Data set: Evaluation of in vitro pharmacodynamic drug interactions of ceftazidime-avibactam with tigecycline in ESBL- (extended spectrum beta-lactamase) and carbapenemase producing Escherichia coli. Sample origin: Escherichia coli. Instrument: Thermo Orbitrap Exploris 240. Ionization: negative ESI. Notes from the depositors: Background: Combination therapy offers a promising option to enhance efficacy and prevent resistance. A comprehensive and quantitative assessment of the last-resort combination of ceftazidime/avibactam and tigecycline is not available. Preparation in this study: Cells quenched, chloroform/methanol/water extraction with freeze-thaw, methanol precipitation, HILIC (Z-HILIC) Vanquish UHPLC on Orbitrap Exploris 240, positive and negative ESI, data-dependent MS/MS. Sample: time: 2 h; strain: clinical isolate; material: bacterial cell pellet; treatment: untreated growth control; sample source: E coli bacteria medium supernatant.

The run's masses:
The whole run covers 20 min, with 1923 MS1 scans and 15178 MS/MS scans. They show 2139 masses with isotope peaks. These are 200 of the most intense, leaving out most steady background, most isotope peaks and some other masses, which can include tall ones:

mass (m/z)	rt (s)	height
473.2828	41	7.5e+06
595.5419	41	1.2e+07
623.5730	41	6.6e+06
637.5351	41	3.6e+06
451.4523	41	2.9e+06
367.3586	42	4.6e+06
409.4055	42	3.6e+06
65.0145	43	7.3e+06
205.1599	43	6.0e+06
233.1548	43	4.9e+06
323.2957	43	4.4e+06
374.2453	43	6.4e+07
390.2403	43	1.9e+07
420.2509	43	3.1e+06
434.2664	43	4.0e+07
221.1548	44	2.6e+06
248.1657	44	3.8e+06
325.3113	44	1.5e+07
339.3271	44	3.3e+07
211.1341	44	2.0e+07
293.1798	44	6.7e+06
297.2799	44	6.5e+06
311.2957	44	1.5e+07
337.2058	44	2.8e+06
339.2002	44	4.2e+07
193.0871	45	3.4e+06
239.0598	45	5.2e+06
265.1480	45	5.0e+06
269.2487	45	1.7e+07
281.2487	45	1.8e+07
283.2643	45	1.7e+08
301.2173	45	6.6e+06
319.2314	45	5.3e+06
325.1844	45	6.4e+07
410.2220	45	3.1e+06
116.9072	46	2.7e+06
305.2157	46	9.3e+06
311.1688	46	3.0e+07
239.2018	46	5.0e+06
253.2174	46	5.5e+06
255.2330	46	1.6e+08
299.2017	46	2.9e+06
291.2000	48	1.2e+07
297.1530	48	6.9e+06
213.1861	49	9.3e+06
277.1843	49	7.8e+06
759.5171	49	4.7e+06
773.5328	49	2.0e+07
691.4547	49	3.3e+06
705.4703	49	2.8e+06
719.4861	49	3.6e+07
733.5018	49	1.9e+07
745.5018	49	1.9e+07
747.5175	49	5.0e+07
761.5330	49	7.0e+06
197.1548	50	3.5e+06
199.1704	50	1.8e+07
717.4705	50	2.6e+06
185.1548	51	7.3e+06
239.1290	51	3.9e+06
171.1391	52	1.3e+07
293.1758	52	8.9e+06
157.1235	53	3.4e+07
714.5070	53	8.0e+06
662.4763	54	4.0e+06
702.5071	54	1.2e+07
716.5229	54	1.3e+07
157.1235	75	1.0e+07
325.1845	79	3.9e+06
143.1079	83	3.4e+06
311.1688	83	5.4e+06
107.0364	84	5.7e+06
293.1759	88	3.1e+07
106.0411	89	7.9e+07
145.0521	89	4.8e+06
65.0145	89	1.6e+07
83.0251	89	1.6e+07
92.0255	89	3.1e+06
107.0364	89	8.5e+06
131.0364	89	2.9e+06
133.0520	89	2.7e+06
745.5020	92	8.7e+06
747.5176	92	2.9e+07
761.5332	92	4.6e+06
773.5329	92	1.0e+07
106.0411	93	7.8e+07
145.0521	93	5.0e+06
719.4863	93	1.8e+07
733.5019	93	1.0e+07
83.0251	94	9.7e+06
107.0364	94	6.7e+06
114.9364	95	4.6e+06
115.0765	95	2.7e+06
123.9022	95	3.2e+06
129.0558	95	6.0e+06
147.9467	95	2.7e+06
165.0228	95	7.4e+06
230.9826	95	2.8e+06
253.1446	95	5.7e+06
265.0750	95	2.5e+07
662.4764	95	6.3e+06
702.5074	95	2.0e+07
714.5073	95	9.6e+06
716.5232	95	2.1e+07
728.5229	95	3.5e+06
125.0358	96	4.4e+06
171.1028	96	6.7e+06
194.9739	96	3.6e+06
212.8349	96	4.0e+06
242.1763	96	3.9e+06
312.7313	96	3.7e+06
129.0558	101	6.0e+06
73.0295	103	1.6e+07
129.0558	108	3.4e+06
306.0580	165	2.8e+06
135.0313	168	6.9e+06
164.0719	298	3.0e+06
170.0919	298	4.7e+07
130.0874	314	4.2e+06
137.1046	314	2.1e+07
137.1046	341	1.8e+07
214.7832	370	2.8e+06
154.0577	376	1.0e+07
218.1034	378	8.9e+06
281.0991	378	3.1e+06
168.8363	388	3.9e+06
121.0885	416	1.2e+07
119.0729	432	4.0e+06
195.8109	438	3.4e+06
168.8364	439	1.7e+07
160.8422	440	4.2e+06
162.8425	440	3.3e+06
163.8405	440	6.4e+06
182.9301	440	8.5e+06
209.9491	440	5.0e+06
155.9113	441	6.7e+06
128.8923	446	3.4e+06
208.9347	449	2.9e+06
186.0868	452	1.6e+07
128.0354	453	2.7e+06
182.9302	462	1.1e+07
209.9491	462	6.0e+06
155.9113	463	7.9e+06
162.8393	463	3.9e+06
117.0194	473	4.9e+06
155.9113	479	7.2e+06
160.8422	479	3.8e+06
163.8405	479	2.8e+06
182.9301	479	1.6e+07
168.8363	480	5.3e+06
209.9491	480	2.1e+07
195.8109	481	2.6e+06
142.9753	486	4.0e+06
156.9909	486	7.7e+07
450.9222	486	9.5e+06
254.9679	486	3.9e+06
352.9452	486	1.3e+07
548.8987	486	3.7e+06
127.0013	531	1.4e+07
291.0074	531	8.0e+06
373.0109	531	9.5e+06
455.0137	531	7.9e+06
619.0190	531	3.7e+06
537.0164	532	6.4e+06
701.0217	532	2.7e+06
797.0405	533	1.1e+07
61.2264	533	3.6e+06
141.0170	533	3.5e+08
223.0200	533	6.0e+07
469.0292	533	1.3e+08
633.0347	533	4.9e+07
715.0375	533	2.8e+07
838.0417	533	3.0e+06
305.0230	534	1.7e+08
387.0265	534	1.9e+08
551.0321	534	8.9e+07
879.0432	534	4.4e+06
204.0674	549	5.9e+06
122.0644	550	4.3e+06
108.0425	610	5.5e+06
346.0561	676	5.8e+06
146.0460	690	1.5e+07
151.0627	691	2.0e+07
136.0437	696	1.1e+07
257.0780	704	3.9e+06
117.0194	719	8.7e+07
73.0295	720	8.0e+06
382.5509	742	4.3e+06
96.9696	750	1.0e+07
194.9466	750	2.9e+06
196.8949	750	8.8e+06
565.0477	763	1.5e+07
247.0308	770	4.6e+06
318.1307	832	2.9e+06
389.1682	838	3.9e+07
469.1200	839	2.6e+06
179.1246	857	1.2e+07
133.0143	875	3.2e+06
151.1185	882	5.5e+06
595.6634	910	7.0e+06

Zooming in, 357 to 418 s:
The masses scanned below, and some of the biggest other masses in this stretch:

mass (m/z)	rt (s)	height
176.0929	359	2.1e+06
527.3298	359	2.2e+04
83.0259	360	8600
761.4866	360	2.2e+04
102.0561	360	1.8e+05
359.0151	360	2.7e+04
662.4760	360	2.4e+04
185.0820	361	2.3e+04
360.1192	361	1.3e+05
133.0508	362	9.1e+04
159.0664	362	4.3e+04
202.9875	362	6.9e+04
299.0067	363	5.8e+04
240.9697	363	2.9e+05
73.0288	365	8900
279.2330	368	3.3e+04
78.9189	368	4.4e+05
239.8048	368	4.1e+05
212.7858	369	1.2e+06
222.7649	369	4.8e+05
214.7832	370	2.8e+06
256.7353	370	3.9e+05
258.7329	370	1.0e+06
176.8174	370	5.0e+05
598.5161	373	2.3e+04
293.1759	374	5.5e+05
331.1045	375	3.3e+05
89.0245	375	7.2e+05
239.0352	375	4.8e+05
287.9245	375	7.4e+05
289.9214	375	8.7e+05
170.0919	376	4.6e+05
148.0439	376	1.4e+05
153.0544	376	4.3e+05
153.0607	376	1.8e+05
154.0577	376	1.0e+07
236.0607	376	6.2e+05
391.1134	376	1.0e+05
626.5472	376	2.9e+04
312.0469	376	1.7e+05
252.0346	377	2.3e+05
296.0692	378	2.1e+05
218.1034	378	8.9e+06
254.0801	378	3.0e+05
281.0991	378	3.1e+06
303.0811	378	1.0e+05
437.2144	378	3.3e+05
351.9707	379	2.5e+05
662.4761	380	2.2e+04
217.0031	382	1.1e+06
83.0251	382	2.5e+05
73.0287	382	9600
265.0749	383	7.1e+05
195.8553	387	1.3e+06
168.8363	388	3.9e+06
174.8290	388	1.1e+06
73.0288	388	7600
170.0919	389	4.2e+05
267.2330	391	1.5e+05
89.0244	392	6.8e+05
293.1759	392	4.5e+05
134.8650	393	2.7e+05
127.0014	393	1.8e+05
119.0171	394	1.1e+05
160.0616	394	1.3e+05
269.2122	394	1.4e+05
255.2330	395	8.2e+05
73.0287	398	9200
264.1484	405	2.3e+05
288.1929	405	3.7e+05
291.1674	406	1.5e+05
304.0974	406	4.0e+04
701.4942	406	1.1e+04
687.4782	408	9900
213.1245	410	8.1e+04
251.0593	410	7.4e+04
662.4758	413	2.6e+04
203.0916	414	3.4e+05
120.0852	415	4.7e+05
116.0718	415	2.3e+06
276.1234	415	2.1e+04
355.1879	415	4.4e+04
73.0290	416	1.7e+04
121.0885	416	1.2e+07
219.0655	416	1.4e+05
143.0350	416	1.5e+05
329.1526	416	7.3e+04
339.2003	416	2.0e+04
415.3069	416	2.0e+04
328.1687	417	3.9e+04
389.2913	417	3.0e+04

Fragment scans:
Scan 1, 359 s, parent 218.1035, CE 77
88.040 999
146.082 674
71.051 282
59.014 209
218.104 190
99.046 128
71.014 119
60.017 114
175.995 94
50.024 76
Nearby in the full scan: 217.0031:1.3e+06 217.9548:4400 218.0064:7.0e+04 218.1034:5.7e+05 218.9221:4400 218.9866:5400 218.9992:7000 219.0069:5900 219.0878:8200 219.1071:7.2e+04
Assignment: [M-H]- of pantothenic acid (C9H17NO5); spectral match. CC(C)(CO)C(O)C(=O)NCCC(=O)O.
Peak formulas, by exact mass:
- m/z 218.104 precursor
- m/z 146.082 C6H12NO3- (piece *NC(=O)C(O)C(C)(C)CO)
- m/z 99.046 C5H7O2-
- m/z 88.040 C3H6NO2-
- m/z 71.051 C4H7O- (piece *C(C)(C)CO)
- m/z 71.014 C3H3O2-
- m/z 59.014 C2H3O2- acetate or sugar cross-ring ion

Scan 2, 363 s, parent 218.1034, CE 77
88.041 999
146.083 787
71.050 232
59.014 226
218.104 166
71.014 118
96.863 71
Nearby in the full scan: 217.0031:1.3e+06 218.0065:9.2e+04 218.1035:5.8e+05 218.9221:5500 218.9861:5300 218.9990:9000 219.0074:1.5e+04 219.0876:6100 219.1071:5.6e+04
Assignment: [M-H]-, C9H17NO5, CC(C)(CO)C(O)C(=O)NCCC(=O)O, pantothenic acid [level 2].
Peak formulas, by exact mass:
- m/z 218.104 precursor
- m/z 146.083 C6H12NO3- (piece *NC(=O)C(O)C(C)(C)CO)
- m/z 88.041 C3H6NO2-
- m/z 71.050 C4H7O- (piece *C(C)(C)CO)
- m/z 71.014 C3H3O2-
- m/z 59.014 C2H3O2- acetate or sugar cross-ring ion

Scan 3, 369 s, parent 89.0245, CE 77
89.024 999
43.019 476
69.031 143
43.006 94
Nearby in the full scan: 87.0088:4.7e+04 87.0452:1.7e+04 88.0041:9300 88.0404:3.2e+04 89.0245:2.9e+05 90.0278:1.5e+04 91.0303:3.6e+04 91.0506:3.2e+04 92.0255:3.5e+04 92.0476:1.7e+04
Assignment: Composition C3H5O3-; not identified further. Confidence 1.00.
Peak formulas, by exact mass:
- m/z 89.024 precursor
- m/z 43.019 C2H3O- (CH2O2 lost)

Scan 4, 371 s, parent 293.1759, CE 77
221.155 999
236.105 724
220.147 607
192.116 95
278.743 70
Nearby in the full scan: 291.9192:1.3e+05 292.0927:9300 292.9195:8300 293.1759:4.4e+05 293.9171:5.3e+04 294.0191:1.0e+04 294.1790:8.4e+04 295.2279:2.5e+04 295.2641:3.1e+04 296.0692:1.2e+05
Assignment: Composition C17H25O4-; not identified further. Confidence 1.00.
Peak formulas, by exact mass:
- m/z 236.105 C13H16O4-•
- m/z 221.155 C14H21O2- (C3H4O2 lost)
- m/z 220.147 C14H20O2-•

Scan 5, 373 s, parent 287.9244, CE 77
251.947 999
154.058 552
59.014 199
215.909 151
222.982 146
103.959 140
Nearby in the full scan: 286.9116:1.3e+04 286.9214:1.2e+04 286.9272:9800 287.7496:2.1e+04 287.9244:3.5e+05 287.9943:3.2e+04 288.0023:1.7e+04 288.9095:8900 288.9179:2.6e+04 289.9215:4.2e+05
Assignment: Losses from the precursor: HCl to 251.947.

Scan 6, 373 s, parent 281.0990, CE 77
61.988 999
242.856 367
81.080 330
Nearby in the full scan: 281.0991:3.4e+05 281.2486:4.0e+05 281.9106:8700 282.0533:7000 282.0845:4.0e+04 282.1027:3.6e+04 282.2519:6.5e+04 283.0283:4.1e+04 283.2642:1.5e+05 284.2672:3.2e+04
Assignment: This mass peaks at the same time as that of scan 1, and the two masses fit one molecule, C9H17NO5, as [M-H]- there and [M+NO3]- here. The ion is then C9H17N2O8-.

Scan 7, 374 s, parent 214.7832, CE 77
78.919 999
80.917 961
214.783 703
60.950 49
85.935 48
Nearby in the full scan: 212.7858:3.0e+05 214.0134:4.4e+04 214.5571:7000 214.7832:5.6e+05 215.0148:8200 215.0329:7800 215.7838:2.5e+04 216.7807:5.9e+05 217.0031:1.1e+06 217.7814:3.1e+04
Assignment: Reads as inorganic or metal-containing ion. Confidence 0.65.

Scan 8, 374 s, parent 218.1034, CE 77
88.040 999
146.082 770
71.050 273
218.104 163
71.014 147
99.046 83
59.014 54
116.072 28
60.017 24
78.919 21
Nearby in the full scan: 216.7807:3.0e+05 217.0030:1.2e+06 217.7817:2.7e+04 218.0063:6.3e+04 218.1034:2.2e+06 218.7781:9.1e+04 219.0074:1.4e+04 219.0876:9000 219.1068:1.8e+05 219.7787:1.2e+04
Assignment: C9H17NO5, seen as [M-H]-. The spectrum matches pantothenic acid, CC(C)(CO)C(O)C(=O)NCCC(=O)O (MSI level 2). Compound class: Organooxygen compounds.
Peak formulas, by exact mass:
- m/z 218.104 precursor
- m/z 146.082 C6H12NO3- (piece *NC(=O)C(O)C(C)(C)CO)
- m/z 116.072 C5H10NO2-
- m/z 99.046 C5H7O2-
- m/z 88.040 C3H6NO2-
- m/z 71.050 C4H7O- (piece *C(C)(C)CO)
- m/z 71.014 C3H3O2-
- m/z 59.014 C2H3O2- acetate or sugar cross-ring ion

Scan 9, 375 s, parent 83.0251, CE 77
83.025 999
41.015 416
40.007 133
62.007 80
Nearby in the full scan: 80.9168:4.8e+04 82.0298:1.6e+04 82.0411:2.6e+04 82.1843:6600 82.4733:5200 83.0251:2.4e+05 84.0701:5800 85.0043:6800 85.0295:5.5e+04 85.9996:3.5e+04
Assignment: Likely formula C3H4N2O ([M-H]-, ion C3H3N2O-). Confidence 0.99.

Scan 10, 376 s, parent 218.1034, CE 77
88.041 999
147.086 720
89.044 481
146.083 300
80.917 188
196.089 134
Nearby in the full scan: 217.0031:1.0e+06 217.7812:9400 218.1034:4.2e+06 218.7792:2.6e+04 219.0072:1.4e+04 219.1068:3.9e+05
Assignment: Likely formula C9H17NO5 ([M-H]-, ion C9H16NO5-).

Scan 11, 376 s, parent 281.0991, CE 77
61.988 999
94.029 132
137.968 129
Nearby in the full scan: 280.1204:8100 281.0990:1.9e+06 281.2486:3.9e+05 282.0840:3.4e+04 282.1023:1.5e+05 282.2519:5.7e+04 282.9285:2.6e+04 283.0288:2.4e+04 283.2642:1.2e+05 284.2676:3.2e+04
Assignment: This mass peaks at the same time as that of scan 1, and the two masses fit one molecule, C9H17NO5, as [M-H]- there and [M+NO3]- here. The ion is then C9H17N2O8-.
Peak formulas, by exact mass:
- m/z 94.029 C5H4NO-

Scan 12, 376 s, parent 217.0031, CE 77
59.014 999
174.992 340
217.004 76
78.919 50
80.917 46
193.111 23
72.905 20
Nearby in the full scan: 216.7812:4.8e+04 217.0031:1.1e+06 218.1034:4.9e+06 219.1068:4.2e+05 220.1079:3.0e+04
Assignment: Losses from the precursor: C2H2O to 174.992.

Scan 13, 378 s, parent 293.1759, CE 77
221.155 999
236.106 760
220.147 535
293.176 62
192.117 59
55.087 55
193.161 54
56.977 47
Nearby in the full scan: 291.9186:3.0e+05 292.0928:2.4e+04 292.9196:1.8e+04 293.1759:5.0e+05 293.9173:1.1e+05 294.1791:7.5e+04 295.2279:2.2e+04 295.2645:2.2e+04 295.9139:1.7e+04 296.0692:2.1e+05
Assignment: The ion is best explained as C17H25O4-.
Peak formulas, by exact mass:
- m/z 293.176 precursor
- m/z 236.106 C13H16O4-•
- m/z 221.155 C14H21O2- (C3H4O2 lost)
- m/z 220.147 C14H20O2-•
- m/z 193.161 C13H21O-

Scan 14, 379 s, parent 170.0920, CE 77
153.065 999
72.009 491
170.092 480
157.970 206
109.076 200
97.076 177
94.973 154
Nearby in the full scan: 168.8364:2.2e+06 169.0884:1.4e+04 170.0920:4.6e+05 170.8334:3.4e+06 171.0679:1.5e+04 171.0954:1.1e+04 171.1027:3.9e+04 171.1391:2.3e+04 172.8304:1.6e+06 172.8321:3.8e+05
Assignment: Losses from the precursor: NH3 to 153.065.

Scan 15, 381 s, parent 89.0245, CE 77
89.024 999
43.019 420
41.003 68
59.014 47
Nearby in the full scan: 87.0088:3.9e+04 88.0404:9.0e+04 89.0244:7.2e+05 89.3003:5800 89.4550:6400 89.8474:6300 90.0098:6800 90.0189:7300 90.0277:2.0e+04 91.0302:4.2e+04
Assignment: Composition C3H5O3-; not identified further. Confidence 1.00.
Peak formulas, by exact mass:
- m/z 89.024 precursor
- m/z 59.014 C2H3O2- (CH2O lost)
- m/z 43.019 C2H3O- (CH2O2 lost)
- m/z 41.003 C2HO- (CH4O2 lost)

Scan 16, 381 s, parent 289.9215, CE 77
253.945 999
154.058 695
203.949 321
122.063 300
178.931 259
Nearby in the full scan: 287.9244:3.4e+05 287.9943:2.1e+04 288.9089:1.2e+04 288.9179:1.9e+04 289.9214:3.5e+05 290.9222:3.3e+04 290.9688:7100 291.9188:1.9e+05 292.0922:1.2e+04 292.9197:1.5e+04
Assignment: Reads as inorganic or metal-containing ion. A better scan would help confirm this. Confidence 0.78.

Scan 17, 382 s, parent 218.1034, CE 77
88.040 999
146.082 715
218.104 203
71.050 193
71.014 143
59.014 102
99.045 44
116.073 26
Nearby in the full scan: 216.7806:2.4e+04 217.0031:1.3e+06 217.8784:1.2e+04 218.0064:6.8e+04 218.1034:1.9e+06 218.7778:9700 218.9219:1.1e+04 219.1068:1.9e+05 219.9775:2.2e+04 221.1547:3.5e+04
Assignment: [M-H]- of pantothenic acid (C9H17NO5); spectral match. CC(C)(CO)C(O)C(=O)NCCC(=O)O No standard was run, so an isomer is possible. (Organic oxygen compounds > Organooxygen compounds).
Peak formulas, by exact mass:
- m/z 218.104 precursor
- m/z 146.082 C6H12NO3- (piece *NC(=O)C(O)C(C)(C)CO)
- m/z 116.073 C5H10NO2-
- m/z 99.045 C5H7O2-
- m/z 88.040 C3H6NO2-
- m/z 71.050 C4H7O- (piece *C(C)(C)CO)
- m/z 71.014 C3H3O2-
- m/z 59.014 C2H3O2- acetate or sugar cross-ring ion

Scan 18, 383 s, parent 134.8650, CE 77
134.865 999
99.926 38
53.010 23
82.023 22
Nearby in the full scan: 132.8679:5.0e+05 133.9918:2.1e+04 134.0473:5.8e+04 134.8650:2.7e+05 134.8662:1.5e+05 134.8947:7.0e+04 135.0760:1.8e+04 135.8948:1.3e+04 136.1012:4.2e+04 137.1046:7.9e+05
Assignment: Reads as inorganic or metal-containing ion. A better scan would help confirm this. Confidence 0.78.

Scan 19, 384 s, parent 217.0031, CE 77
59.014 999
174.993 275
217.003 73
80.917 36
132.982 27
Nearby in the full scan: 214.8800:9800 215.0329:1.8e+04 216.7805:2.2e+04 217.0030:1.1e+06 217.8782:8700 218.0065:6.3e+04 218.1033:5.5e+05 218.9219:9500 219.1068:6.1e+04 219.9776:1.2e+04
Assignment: Losses from the precursor: C2H2O to 174.993. Candidate ion formulas, none certain: C4H11O6P2- 0.21.

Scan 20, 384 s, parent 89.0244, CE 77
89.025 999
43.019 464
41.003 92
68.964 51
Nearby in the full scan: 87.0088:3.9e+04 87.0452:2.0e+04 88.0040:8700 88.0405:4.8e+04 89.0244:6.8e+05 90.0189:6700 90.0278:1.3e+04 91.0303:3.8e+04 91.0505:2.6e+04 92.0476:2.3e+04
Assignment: Composition C3H5O3-; not identified further. Confidence 1.00.
Peak formulas, by exact mass:
- m/z 89.025 precursor
- m/z 43.019 C2H3O- (CH2O2 lost)
- m/z 41.003 C2HO- (CH4O2 lost)

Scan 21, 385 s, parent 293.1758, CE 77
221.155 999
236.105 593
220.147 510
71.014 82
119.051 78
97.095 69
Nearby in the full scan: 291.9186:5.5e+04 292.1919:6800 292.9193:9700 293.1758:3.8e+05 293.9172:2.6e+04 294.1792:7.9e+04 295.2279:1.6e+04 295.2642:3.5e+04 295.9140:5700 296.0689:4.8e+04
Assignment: Precursor ion composition C17H25O4-; no structure assigned.
Peak formulas, by exact mass:
- m/z 236.105 C13H16O4-•
- m/z 221.155 C14H21O2- (C3H4O2 lost)
- m/z 220.147 C14H20O2-•
- m/z 119.051 C8H7O-
- m/z 71.014 C3H3O2-

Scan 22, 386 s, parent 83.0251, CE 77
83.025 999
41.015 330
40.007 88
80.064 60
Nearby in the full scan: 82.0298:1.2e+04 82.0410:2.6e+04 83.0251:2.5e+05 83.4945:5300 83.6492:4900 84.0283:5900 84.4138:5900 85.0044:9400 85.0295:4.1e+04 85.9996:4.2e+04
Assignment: Composition C3H3N2O-; not identified further. Confidence 1.00.

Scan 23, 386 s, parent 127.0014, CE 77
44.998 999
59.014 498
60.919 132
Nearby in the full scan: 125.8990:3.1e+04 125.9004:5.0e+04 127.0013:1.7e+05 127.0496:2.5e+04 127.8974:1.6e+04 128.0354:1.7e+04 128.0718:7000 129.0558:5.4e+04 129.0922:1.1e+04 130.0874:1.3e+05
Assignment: Probably not a sample metabolite as such: salt cluster ion, C3H4O4Na-. A better scan would help confirm this. Confidence 0.95.

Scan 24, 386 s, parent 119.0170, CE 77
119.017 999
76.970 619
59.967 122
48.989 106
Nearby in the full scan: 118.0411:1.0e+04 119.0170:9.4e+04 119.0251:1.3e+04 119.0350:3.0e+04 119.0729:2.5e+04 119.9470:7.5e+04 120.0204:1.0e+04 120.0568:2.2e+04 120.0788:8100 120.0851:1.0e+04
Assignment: Best ion formula, uncertain: C4H7O2S-. Confidence 0.54.
Chance of each structure for C4H8O2S [M-H]-:
- 3-(Methylthio)propionic acid, CSCCC(=O)O, p=11%
- not listed, p=89%
Peak formulas, by exact mass:
- m/z 119.017 precursor
- m/z 76.970 CHO2S- (C3H6 lost)

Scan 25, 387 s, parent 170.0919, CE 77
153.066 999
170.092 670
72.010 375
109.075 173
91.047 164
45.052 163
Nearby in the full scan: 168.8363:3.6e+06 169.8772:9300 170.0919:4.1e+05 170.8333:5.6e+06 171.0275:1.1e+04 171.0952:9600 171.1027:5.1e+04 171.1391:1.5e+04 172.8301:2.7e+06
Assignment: Losses from the precursor: NH3 to 153.066.

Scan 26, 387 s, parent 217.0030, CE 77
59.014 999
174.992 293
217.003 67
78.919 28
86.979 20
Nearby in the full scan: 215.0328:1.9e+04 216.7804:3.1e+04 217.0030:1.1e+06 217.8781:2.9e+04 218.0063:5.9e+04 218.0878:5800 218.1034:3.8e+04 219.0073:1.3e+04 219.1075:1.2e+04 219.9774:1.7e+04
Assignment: Losses from the precursor: C2H2O to 174.992. Candidate ion formulas, none certain: C4H11O6P2- 0.10.

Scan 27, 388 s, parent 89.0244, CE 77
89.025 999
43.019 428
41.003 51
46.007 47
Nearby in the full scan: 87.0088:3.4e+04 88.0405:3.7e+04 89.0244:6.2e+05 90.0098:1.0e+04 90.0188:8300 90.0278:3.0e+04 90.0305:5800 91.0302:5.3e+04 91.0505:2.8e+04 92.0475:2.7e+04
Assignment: Composition C3H5O3-; not identified further. Confidence 1.00.
Peak formulas, by exact mass:
- m/z 89.025 precursor
- m/z 43.019 C2H3O- (CH2O2 lost)
- m/z 41.003 C2HO- (CH4O2 lost)

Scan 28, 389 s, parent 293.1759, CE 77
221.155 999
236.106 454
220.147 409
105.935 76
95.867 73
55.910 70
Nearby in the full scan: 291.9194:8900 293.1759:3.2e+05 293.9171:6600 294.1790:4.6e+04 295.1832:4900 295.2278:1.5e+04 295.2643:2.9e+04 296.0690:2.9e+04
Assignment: The ion is best explained as C17H25O4-.
Peak formulas, by exact mass:
- m/z 236.106 C13H16O4-•
- m/z 221.155 C14H21O2- (C3H4O2 lost)
- m/z 220.147 C14H20O2-•

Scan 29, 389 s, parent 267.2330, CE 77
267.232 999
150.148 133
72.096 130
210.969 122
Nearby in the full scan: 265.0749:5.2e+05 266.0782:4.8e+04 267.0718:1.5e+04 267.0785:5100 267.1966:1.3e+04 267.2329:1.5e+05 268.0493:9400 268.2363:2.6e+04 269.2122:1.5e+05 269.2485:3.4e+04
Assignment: Best ion formula, uncertain: C17H31O2-.

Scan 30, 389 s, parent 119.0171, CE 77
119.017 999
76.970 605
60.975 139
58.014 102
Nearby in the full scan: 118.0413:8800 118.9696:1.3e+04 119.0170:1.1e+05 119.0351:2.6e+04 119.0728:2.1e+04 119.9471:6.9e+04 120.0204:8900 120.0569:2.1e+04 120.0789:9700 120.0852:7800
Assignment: Composition C4H7O2S-; not identified further. A better scan would help confirm this. Confidence 0.90.
Peak formulas, by exact mass:
- m/z 119.017 precursor
- m/z 76.970 CHO2S- (C3H6 lost)
- m/z 60.975 CHOS- (C3H6O lost)

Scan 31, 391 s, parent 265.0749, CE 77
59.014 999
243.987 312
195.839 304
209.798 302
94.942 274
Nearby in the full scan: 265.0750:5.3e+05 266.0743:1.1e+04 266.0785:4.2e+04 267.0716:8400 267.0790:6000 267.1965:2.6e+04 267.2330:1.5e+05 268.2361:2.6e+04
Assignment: Best ion formula, uncertain: C10H17O6S-. A better scan would help confirm this. Some main peaks are unassigned, so the spectrum may be mixed.

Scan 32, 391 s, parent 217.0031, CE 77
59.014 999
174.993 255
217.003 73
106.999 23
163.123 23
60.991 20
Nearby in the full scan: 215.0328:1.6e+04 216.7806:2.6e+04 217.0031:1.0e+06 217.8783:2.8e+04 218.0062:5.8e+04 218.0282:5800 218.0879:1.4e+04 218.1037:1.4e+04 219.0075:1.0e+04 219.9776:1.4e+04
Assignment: Losses from the precursor: C2H2O to 174.993. Candidate ion formulas, none certain: C4H11O6P2- 0.26.

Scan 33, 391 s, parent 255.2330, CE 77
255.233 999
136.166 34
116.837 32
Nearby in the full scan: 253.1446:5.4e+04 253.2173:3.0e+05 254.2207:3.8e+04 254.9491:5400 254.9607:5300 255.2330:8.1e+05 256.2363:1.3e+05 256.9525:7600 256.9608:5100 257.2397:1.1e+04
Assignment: Composition C16H31O2-; not identified further. A better scan would help confirm this.

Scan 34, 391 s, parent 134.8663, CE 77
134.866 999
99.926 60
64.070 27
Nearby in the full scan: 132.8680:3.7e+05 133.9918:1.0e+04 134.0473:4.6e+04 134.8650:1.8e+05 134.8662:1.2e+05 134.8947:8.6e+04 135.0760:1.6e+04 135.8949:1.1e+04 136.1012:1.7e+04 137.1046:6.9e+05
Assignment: Reads as inorganic or metal-containing ion. A better scan would help confirm this. Confidence 0.78. The spectrum may be mixed.

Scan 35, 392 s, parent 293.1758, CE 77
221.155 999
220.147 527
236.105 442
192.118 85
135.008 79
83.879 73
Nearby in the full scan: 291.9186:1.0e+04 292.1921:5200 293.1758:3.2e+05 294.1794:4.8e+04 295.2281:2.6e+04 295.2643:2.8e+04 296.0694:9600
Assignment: Candidate ion formulas, none certain: C17H25O4- 0.88. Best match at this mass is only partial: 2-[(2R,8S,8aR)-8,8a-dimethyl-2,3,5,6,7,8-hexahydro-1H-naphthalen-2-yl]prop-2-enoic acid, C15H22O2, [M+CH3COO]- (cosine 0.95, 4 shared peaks).

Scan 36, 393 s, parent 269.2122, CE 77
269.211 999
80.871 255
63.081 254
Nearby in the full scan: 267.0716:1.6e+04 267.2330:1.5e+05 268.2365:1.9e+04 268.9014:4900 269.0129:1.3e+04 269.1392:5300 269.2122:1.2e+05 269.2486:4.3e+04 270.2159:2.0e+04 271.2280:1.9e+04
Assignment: Best ion formula, uncertain: C16H29O3-. A better scan would help confirm this.

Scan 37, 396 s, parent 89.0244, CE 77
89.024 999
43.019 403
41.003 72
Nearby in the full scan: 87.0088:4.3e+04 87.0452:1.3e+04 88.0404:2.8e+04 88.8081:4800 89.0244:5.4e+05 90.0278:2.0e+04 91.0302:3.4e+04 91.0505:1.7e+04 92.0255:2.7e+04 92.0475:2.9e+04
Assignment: Composition C3H5O3-; not identified further. Confidence 1.00.
Peak formulas, by exact mass:
- m/z 89.024 precursor
- m/z 43.019 C2H3O- (CH2O2 lost)
- m/z 41.003 C2HO- (CH4O2 lost)

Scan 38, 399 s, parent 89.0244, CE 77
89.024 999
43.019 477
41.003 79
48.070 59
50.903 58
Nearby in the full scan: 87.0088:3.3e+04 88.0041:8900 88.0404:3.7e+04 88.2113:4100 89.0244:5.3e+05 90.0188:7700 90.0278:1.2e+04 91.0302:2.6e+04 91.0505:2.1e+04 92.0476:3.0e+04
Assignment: Composition C3H5O3-; not identified further. Confidence 1.00.
Peak formulas, by exact mass:
- m/z 89.024 precursor
- m/z 43.019 C2H3O- (CH2O2 lost)
- m/z 41.003 C2HO- (CH4O2 lost)

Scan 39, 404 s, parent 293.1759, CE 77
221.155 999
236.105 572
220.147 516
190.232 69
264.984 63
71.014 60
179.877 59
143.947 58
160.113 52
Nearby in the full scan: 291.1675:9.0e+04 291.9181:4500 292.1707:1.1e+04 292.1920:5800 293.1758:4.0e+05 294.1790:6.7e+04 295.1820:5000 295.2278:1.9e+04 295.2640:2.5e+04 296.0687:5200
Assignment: Level 4: C17H25O4-.
Peak formulas, by exact mass:
- m/z 236.105 C13H16O4-•
- m/z 221.155 C14H21O2- (C3H4O2 lost)
- m/z 220.147 C14H20O2-•
- m/z 71.014 C3H3O2-

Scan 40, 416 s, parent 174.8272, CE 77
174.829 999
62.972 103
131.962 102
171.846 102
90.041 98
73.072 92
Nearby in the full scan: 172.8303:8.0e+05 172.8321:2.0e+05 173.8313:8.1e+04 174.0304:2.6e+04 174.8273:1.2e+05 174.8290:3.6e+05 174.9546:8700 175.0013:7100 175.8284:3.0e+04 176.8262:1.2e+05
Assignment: Reads as inorganic or metal-containing ion. Confidence 0.65.

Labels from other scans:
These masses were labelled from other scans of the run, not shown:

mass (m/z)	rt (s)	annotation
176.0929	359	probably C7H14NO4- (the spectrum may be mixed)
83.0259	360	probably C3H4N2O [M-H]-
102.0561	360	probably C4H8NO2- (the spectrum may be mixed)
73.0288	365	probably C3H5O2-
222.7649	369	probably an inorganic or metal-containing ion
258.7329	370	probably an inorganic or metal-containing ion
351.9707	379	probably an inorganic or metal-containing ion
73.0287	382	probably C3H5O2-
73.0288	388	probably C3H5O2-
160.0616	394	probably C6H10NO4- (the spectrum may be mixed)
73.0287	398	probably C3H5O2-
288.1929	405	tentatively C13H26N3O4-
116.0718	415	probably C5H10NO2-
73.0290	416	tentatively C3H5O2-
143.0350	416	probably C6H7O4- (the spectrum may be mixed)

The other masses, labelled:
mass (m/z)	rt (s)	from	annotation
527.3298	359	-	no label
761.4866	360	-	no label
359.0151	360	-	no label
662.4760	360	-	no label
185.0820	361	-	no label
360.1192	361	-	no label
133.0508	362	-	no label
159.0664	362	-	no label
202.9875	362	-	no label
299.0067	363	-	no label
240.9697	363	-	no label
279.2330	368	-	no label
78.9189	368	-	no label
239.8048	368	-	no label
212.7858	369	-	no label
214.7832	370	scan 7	probably an inorganic or metal-containing ion
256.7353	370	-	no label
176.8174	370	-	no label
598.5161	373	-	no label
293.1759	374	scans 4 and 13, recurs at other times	C17H25O4- (perhaps background, or a peak's tail)
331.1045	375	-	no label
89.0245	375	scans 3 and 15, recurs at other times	C3H5O3- (perhaps background, or a peak's tail)
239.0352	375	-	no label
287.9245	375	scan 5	no label
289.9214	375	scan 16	probably an inorganic or metal-containing ion
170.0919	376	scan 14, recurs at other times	no label (perhaps background, or a peak's tail)
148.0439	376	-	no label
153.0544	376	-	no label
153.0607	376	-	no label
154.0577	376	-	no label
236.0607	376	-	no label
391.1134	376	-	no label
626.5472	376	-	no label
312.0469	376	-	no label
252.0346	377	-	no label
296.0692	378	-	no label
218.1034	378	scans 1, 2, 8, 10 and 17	putatively pantothenic acid, C9H17NO5 [M-H]-
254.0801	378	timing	probably [M+Cl]- of the molecule that gives 218.1034 (putatively pantothenic acid)
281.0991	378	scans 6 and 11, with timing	probably [M+NO3]- of the molecule that gives 218.1034 (putatively pantothenic acid)
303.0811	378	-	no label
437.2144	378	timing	probably [2M-H]- of the molecule that gives 218.1034 (putatively pantothenic acid)
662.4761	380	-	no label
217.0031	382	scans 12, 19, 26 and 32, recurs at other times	no label (perhaps background, or a peak's tail)
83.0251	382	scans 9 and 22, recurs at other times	probably C3H4N2O [M-H]- (perhaps background, or a peak's tail)
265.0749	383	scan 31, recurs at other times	tentatively C10H17O6S- (the spectrum may be mixed) (perhaps background, or a peak's tail)
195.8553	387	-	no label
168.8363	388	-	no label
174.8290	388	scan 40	probably an inorganic or metal-containing ion
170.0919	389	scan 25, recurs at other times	no label (perhaps background, or a peak's tail)
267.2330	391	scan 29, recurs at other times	tentatively C17H31O2- (perhaps background, or a peak's tail)
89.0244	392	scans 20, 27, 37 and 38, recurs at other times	C3H5O3- (perhaps background, or a peak's tail)
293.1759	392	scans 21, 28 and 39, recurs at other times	C17H25O4- (perhaps background, or a peak's tail)
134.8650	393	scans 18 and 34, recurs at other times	probably an inorganic or metal-containing ion (perhaps background, or a peak's tail)
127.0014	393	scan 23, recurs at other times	probably a salt cluster ion (perhaps background, or a peak's tail)
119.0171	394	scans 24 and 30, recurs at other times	tentatively C4H7O2S- (perhaps background, or a peak's tail)
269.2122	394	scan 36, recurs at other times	tentatively C16H29O3- (perhaps background, or a peak's tail)
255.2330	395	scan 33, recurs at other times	probably C16H31O2- (perhaps background, or a peak's tail)
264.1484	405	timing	probably [M+Cl]- of the molecule that gives 288.1929 (tentatively C11H23N3O2)
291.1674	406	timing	probably [M+NO3]- of the molecule that gives 288.1929 (tentatively C11H23N3O2)
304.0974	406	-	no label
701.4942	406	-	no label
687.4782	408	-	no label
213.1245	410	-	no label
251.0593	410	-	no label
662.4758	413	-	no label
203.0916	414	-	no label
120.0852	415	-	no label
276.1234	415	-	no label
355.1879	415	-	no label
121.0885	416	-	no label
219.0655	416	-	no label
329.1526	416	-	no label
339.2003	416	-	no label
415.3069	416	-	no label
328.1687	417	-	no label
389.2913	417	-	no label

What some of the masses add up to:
- At 378 s, 4 masses probably come from one molecule, putatively pantothenic acid (C9H17NO5): 218.1034 [M-H]-, 254.0801 [M+Cl]-, 281.0991 [M+NO3]- and 437.2144 [2M-H]-.
- At 405 s, 3 masses probably come from one molecule, C11H23N3O2: 288.1929 [M+CH3COO]-, 264.1484 [M+Cl]- and 291.1674 [M+NO3]-.